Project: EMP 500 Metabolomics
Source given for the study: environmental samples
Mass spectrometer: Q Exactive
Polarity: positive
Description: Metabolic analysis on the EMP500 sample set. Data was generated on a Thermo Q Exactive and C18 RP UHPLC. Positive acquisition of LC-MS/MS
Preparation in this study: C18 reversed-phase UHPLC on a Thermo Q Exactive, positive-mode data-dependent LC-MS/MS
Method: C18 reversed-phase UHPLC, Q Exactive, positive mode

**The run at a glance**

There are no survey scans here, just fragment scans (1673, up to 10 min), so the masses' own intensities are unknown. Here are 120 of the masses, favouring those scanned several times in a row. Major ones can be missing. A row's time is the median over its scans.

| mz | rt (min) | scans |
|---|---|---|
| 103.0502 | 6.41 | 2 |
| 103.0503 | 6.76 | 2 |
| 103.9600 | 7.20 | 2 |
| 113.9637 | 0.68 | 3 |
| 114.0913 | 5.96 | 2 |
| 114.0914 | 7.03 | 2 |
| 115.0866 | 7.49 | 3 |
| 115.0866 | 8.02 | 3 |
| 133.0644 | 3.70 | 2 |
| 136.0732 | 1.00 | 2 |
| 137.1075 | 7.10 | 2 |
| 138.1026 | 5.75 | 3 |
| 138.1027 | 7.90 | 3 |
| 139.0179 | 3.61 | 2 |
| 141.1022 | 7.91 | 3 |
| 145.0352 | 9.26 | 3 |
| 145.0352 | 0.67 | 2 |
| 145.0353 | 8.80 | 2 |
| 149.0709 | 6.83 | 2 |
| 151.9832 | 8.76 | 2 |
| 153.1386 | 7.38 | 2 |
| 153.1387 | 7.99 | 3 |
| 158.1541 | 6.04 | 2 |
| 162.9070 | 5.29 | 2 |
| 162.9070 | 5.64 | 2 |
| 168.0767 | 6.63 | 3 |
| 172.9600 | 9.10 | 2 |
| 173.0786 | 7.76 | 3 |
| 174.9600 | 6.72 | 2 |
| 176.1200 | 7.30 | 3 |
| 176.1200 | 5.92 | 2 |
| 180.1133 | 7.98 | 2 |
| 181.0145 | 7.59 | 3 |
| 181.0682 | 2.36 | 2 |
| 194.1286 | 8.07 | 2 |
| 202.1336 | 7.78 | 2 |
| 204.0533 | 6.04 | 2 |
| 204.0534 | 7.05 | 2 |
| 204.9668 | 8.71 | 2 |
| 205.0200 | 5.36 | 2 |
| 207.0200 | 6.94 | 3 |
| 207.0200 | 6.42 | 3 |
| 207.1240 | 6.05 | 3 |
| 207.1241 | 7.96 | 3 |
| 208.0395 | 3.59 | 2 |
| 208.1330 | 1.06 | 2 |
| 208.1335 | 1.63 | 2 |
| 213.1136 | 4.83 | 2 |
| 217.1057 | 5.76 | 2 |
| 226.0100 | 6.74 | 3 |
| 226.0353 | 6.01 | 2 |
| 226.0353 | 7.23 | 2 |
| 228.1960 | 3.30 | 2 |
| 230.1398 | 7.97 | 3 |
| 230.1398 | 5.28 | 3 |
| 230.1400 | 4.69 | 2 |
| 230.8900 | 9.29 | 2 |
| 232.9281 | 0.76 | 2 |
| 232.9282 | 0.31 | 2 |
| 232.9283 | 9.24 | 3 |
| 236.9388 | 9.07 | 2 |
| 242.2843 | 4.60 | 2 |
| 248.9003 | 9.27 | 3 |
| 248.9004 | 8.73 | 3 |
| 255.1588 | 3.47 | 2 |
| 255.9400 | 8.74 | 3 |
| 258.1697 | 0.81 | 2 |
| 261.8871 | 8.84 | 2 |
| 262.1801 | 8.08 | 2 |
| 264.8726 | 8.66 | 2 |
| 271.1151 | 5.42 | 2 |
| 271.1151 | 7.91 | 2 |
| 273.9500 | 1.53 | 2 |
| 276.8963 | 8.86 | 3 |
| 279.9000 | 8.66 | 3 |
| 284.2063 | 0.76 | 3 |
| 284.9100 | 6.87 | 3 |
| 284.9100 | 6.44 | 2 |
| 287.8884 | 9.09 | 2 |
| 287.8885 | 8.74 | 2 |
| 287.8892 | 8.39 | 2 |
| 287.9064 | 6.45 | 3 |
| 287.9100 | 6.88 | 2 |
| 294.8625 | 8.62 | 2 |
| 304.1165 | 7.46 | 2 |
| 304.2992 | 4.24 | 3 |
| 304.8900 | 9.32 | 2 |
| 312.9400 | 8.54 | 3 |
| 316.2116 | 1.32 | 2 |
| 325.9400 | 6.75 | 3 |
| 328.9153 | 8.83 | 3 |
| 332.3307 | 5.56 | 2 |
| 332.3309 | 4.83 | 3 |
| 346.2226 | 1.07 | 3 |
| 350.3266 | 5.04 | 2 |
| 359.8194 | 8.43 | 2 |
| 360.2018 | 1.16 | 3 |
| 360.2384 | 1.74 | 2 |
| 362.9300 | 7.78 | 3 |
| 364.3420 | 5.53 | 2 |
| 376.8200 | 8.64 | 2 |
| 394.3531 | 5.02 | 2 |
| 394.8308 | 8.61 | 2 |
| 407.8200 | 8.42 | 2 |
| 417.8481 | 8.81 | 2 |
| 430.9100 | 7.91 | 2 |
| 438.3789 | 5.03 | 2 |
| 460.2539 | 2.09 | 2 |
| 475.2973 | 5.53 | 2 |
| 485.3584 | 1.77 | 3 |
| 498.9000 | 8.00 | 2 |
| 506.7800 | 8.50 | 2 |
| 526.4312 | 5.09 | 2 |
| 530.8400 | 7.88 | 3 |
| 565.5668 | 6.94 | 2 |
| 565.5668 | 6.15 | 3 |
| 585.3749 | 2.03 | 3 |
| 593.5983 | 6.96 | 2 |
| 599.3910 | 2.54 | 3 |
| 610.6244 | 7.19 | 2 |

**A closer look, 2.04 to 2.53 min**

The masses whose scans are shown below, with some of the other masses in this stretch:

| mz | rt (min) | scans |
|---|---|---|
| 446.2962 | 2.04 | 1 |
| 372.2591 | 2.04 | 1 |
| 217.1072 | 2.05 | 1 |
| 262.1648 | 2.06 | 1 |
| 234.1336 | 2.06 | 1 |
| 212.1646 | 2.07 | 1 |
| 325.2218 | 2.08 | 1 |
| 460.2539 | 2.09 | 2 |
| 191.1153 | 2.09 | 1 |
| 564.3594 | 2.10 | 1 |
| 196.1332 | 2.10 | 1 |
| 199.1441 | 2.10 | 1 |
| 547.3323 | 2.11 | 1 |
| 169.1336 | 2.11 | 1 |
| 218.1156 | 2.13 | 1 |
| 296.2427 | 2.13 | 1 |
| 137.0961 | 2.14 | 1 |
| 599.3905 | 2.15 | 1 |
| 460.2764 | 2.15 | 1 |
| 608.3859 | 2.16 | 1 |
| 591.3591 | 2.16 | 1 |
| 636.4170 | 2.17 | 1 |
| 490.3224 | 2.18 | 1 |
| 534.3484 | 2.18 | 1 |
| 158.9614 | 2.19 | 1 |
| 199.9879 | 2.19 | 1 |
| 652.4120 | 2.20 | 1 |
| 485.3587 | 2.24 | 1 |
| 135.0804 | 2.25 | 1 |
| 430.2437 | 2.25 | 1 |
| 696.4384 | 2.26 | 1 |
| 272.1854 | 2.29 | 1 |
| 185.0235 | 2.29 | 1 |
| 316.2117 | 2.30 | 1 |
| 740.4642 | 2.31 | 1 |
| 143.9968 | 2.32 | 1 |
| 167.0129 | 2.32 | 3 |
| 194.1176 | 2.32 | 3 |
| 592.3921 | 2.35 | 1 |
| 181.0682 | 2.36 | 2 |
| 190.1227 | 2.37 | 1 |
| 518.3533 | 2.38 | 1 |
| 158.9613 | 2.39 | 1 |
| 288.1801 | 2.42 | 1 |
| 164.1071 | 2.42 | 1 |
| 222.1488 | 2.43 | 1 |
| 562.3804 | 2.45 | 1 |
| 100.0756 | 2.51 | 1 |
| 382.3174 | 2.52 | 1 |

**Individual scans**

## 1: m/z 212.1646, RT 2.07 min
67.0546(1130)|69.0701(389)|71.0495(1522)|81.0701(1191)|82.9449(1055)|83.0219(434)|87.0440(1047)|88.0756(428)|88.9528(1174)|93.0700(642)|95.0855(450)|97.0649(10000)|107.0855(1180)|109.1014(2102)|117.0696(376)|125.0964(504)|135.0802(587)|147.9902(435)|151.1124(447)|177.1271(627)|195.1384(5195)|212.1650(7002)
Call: Ion formula C12H22NO2+; adduct and structure open. Confidence 0.99.

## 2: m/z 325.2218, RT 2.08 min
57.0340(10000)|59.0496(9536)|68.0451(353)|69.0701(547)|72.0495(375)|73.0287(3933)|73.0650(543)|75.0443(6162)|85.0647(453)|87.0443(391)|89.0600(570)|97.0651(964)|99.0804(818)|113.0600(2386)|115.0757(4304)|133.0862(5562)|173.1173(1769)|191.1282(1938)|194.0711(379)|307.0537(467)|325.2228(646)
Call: Ion C15H33O7+, likely [M+H]+ of C15H32O7; structure open. Confidence 0.94.
Ranked candidates for C15H32O7 [M+H]+: CC(O)COCC(COCC(C)OCC(C)O)OCC(C)O: 0.12; CC(O)COC(C)COCC(O)COC(C)COC(C)CO: 0.05; something else: 0.83

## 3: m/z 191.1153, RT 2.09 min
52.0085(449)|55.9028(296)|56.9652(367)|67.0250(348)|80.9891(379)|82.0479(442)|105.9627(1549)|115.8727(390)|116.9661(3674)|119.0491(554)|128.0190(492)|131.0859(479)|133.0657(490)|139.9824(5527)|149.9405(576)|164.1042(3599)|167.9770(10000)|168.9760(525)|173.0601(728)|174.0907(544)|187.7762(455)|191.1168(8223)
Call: Ion formula C9H16N2NaO+; adduct and structure open. Another ion of the same compound would help confirm this. Some main peaks are unassigned, so the spectrum may be mixed.

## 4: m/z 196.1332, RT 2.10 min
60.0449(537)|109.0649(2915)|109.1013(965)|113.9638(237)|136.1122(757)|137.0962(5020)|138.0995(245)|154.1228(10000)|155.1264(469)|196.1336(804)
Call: Ion formula C11H18NO2+; adduct and structure open. Confidence 1.00.

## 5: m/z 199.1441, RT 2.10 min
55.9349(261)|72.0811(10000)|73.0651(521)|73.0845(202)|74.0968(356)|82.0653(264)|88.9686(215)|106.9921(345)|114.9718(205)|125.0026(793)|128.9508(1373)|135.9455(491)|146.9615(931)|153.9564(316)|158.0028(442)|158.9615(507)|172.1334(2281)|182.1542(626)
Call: Tentative composition C10H19N2O2+. Confidence 0.51.

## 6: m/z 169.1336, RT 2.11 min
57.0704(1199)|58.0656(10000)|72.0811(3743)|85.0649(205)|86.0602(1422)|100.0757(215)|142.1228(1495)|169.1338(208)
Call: Ion formula C9H17N2O+; adduct and structure open. Confidence 1.00.

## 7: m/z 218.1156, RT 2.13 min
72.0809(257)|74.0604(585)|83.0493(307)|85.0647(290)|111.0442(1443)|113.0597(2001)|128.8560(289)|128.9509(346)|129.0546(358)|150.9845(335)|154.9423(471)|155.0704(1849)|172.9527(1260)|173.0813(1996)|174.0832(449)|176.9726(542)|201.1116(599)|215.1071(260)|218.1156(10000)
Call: Ion C11H17NNaO2+, likely [M+Na]+ of C11H17NO2; structure open. Confidence 0.72.

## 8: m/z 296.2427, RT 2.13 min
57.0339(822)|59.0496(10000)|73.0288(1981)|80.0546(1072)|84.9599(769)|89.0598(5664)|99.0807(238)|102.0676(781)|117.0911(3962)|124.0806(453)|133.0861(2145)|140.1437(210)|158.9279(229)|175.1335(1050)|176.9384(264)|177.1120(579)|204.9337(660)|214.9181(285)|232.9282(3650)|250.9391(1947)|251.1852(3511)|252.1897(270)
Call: Ion C14H34NO5+, likely [M+NH4]+ of C14H30O5; structure open. Confidence 0.72.
Ranked candidates for C14H30O5 [M+NH4]+: CCOCC(C)OCC(C)OCC(C)OCC(C)O: 0.39; 2-[2-[2-(2-ethoxypropoxy)propoxy]propoxy]propan-1-ol, CCOC(C)COC(C)COC(C)COC(C)CO: 0.23; something else: 0.38

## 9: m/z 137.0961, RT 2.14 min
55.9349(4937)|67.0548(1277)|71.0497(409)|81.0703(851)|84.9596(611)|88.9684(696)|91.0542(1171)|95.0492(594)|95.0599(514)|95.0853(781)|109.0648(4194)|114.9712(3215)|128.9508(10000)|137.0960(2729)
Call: Tentative composition C9H13O+.

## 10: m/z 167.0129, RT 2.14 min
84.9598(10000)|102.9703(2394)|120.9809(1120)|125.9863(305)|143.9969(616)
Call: Likely inorganic or metal-containing ion. Confidence 0.80.

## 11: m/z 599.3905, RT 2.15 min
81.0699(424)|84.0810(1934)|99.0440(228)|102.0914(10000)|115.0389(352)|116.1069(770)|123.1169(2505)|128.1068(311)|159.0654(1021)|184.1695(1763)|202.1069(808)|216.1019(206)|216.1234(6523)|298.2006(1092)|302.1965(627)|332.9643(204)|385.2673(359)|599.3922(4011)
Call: Tentative formulas, best first: C31H55N2O9+, score 0.59. Fragments with one fitting formula: 159.0654 C7H11O4+, 123.1169 C9H15+, 102.0914 C5H12NO+, 84.0810 C5H10N+. Often a marker: 84.0810 (lysine or pipecolate immonium); isomers are possible.

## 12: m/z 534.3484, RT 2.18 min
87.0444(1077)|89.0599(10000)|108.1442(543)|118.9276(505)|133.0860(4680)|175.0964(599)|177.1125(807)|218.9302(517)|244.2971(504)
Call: Ion C23H52NO12+, likely [M+NH4]+ of C23H48O12; structure open. Confidence 0.98. Likely class: Organooxygen compounds.

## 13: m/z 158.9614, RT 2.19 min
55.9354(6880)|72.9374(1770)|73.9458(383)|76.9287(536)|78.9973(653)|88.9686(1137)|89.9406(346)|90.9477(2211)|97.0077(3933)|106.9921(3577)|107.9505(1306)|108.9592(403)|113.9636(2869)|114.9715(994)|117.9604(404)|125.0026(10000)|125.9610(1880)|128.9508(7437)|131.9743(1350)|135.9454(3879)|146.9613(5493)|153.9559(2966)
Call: Likely salt cluster ion. Confidence 0.80.

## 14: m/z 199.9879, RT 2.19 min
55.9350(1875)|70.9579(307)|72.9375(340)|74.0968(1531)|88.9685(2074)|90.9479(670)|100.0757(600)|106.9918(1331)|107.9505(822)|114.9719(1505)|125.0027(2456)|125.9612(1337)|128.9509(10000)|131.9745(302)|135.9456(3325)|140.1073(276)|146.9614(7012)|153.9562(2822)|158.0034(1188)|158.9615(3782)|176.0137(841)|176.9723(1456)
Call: Likely inorganic or metal-containing ion. Confidence 0.80.

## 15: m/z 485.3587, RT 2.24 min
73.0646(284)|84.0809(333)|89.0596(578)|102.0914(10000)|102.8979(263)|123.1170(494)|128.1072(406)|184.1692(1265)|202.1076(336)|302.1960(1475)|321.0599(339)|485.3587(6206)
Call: [M+H]+ of C26H48N2O6, probably CC1(C)CC(OC(=O)CCC(=O)OC2CC(C)(C)N(CCO)C(C)(C)C2)CC(C)(C)N1CCO. Confidence 0.71.
Ranked candidates for C26H48N2O6 [M+H]+: CC1(C)CC(OC(=O)CCC(=O)OC2CC(C)(C)N(CCO)C(C)(C)C2)CC(C)(C)N1CCO: 0.71; CCON1C(C)(C)CC(OC(=O)CCC(=O)OC2CC(C)(C)N(OCC)C(C)(C)C2)CC1(C)C: 0.04; something else: 0.25

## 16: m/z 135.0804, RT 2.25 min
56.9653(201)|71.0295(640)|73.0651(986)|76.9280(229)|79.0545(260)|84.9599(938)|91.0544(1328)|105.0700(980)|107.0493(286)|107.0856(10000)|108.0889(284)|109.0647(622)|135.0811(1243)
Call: Ion C9H11O+, likely [M+H]+ of C9H10O; structure open. Confidence 0.86.
Ranked candidates for C9H10O [M+H]+: 3,4-Dimethylbenzaldehyde, Cc1ccc(C=O)cc1C: 0.15; 2,4-Dimethylbenzaldehyde, Cc1ccc(C=O)c(C)c1: 0.07; 3,5-Dimethylbenzaldehyde, Cc1cc(C)cc(C=O)c1: 0.04; something else: 0.74

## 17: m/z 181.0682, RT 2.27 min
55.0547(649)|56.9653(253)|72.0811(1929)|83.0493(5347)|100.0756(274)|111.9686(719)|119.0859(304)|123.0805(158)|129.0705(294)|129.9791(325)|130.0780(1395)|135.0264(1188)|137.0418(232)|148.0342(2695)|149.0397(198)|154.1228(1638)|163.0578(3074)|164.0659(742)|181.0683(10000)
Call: Ion formula C10H13OS+; adduct and structure open. Confidence 0.99.

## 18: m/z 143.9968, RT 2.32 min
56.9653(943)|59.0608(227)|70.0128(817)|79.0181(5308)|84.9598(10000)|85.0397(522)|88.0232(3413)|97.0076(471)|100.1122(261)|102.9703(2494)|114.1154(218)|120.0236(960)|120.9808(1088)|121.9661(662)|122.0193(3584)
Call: Fragments with one fitting formula: 79.0181 C5H3O+.

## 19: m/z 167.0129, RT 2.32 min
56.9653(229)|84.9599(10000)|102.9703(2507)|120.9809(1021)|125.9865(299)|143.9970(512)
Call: Likely inorganic or metal-containing ion. Confidence 0.80.

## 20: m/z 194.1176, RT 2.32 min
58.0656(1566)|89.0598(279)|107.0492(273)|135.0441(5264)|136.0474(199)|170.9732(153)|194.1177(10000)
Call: Ion C11H16NO2+, likely [M]+ of C11H16NO2; structure open. Confidence 0.88.
Ranked candidates for C11H16NO2 [M]+: (4-carboxyphenyl)methyl-trimethylazanium, C[N+](C)(C)Cc1ccc(C(=O)O)cc1: 0.57; (3-carboxyphenyl)methyl-trimethylazanium, C[N+](C)(C)Cc1cccc(C(=O)O)c1: 0.06; something else: 0.37

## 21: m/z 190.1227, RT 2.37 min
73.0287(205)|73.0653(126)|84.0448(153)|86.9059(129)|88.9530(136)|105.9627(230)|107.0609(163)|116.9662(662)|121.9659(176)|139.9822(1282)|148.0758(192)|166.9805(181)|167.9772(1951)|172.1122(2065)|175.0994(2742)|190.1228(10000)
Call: Ion C12H16NO+, likely [M+H]+ of C12H15NO; structure open. Confidence 0.84.

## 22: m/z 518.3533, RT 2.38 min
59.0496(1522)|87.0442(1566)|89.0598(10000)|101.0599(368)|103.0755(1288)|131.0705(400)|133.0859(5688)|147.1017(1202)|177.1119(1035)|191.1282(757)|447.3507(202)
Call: Ion C23H52NO11+, likely [M+NH4]+ of C23H48O11; structure open. Confidence 0.97. Likely class: Organooxygen compounds.

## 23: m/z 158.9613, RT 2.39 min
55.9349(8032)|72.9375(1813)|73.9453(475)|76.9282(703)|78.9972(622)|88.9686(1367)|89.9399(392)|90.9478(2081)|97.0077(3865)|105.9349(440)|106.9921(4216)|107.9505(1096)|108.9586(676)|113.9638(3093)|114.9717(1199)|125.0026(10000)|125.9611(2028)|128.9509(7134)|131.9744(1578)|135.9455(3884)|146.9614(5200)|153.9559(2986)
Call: Likely salt cluster ion. Confidence 0.80.

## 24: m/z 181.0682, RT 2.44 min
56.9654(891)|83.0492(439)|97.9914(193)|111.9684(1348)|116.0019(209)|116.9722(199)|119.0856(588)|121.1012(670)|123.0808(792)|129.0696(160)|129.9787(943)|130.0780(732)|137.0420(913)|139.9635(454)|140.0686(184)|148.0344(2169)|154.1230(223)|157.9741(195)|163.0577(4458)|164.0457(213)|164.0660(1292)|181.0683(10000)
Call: Tentative composition C10H13OS+. Confidence 0.58.

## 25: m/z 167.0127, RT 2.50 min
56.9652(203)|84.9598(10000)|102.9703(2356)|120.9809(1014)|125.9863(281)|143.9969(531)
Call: Probably not a sample metabolite as such: calcium adduct ion, CaC5H7N2O2+. Confidence 0.89.

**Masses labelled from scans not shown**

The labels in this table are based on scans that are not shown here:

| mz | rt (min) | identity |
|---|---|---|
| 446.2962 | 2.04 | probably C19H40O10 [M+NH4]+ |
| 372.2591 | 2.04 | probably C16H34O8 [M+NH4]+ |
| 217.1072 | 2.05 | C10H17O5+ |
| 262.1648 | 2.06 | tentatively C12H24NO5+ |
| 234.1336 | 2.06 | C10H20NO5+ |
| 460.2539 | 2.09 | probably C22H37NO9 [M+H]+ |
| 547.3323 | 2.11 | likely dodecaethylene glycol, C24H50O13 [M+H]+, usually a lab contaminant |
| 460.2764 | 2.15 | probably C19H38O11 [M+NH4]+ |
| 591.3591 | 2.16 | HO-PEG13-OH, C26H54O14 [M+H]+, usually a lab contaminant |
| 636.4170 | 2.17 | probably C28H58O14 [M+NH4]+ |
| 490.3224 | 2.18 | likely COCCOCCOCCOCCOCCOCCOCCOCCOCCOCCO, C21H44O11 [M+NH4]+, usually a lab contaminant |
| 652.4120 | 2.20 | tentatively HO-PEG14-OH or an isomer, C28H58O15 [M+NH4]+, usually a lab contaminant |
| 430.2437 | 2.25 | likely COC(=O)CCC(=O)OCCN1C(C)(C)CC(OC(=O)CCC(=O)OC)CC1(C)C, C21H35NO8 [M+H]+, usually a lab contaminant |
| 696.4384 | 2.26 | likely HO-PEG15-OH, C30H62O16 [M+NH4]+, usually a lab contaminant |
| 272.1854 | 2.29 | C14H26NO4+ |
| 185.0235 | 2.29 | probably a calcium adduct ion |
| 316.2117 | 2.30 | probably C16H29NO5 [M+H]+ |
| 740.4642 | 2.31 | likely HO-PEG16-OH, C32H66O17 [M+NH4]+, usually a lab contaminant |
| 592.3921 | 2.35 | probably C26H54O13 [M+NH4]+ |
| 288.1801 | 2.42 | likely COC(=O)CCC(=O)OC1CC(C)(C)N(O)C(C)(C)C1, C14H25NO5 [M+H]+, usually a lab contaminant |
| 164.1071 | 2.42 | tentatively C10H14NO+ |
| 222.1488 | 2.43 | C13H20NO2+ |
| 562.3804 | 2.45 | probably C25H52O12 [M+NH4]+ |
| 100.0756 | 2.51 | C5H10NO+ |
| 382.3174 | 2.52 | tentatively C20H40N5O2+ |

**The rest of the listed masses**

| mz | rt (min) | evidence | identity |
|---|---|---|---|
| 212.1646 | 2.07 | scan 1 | C12H22NO2+ |
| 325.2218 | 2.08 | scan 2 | probably C15H32O7 [M+H]+ |
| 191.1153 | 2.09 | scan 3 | probably C9H16N2NaO+ (the spectrum may be mixed) |
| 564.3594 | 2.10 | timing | probably [M+NH4]+ of the molecule that gives 547.3323 (likely dodecaethylene glycol), usually a lab contaminant |
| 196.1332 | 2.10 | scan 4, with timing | probably [M+H]+ of the molecule that gives 218.1156 (C11H17NO2) |
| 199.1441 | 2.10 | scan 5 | tentatively C10H19N2O2+ |
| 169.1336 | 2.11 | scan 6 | C9H17N2O+ |
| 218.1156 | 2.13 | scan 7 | probably C11H17NO2 [M+Na]+ |
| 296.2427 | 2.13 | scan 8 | probably C14H30O5 [M+NH4]+ |
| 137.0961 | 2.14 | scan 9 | tentatively C9H13O+ |
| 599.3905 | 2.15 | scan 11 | unknown |
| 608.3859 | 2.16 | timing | probably [M+NH4]+ of the molecule that gives 591.3591 (HO-PEG13-OH), usually a lab contaminant |
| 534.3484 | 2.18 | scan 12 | probably C23H48O12 [M+NH4]+ |
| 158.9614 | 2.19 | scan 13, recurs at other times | probably a salt cluster ion (perhaps background, or a peak's tail) |
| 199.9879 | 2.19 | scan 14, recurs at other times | probably an inorganic or metal-containing ion (perhaps background, or a peak's tail) |
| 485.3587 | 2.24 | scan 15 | likely CC1(C)CC(OC(=O)CCC(=O)OC2CC(C)(C)N(CCO)C(C)(C)C2)CC(C)(C)N1CCO, C26H48N2O6 [M+H]+, usually a lab contaminant |
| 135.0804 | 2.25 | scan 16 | probably C9H10O [M+H]+ |
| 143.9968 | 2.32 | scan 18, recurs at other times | unknown (perhaps background, or a peak's tail) |
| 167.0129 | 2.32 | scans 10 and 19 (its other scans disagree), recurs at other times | probably an inorganic or metal-containing ion (perhaps background, or a peak's tail) |
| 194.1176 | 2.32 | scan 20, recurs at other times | probably C11H16NO2 [M]+ (perhaps background, or a peak's tail) |
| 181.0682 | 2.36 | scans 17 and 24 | C10H13OS+ |
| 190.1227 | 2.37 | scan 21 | probably C12H15NO [M+H]+ |
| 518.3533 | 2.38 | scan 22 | probably C23H48O11 [M+NH4]+ |
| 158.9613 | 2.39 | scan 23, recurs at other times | probably a salt cluster ion (perhaps background, or a peak's tail) |

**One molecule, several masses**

- At 2.11 min, 2 masses probably come from one molecule, likely dodecaethylene glycol (C24H50O13), usually a lab contaminant: 547.3323 [M+H]+ and 564.3594 [M+NH4]+.
- At 2.13 min, 2 masses probably come from one molecule, C11H17NO2: 218.1156 [M+Na]+ and 196.1332 [M+H]+.
- At 2.16 min, 2 masses probably come from one molecule, HO-PEG13-OH (C26H54O14), usually a lab contaminant: 591.3591 [M+H]+ and 608.3859 [M+NH4]+.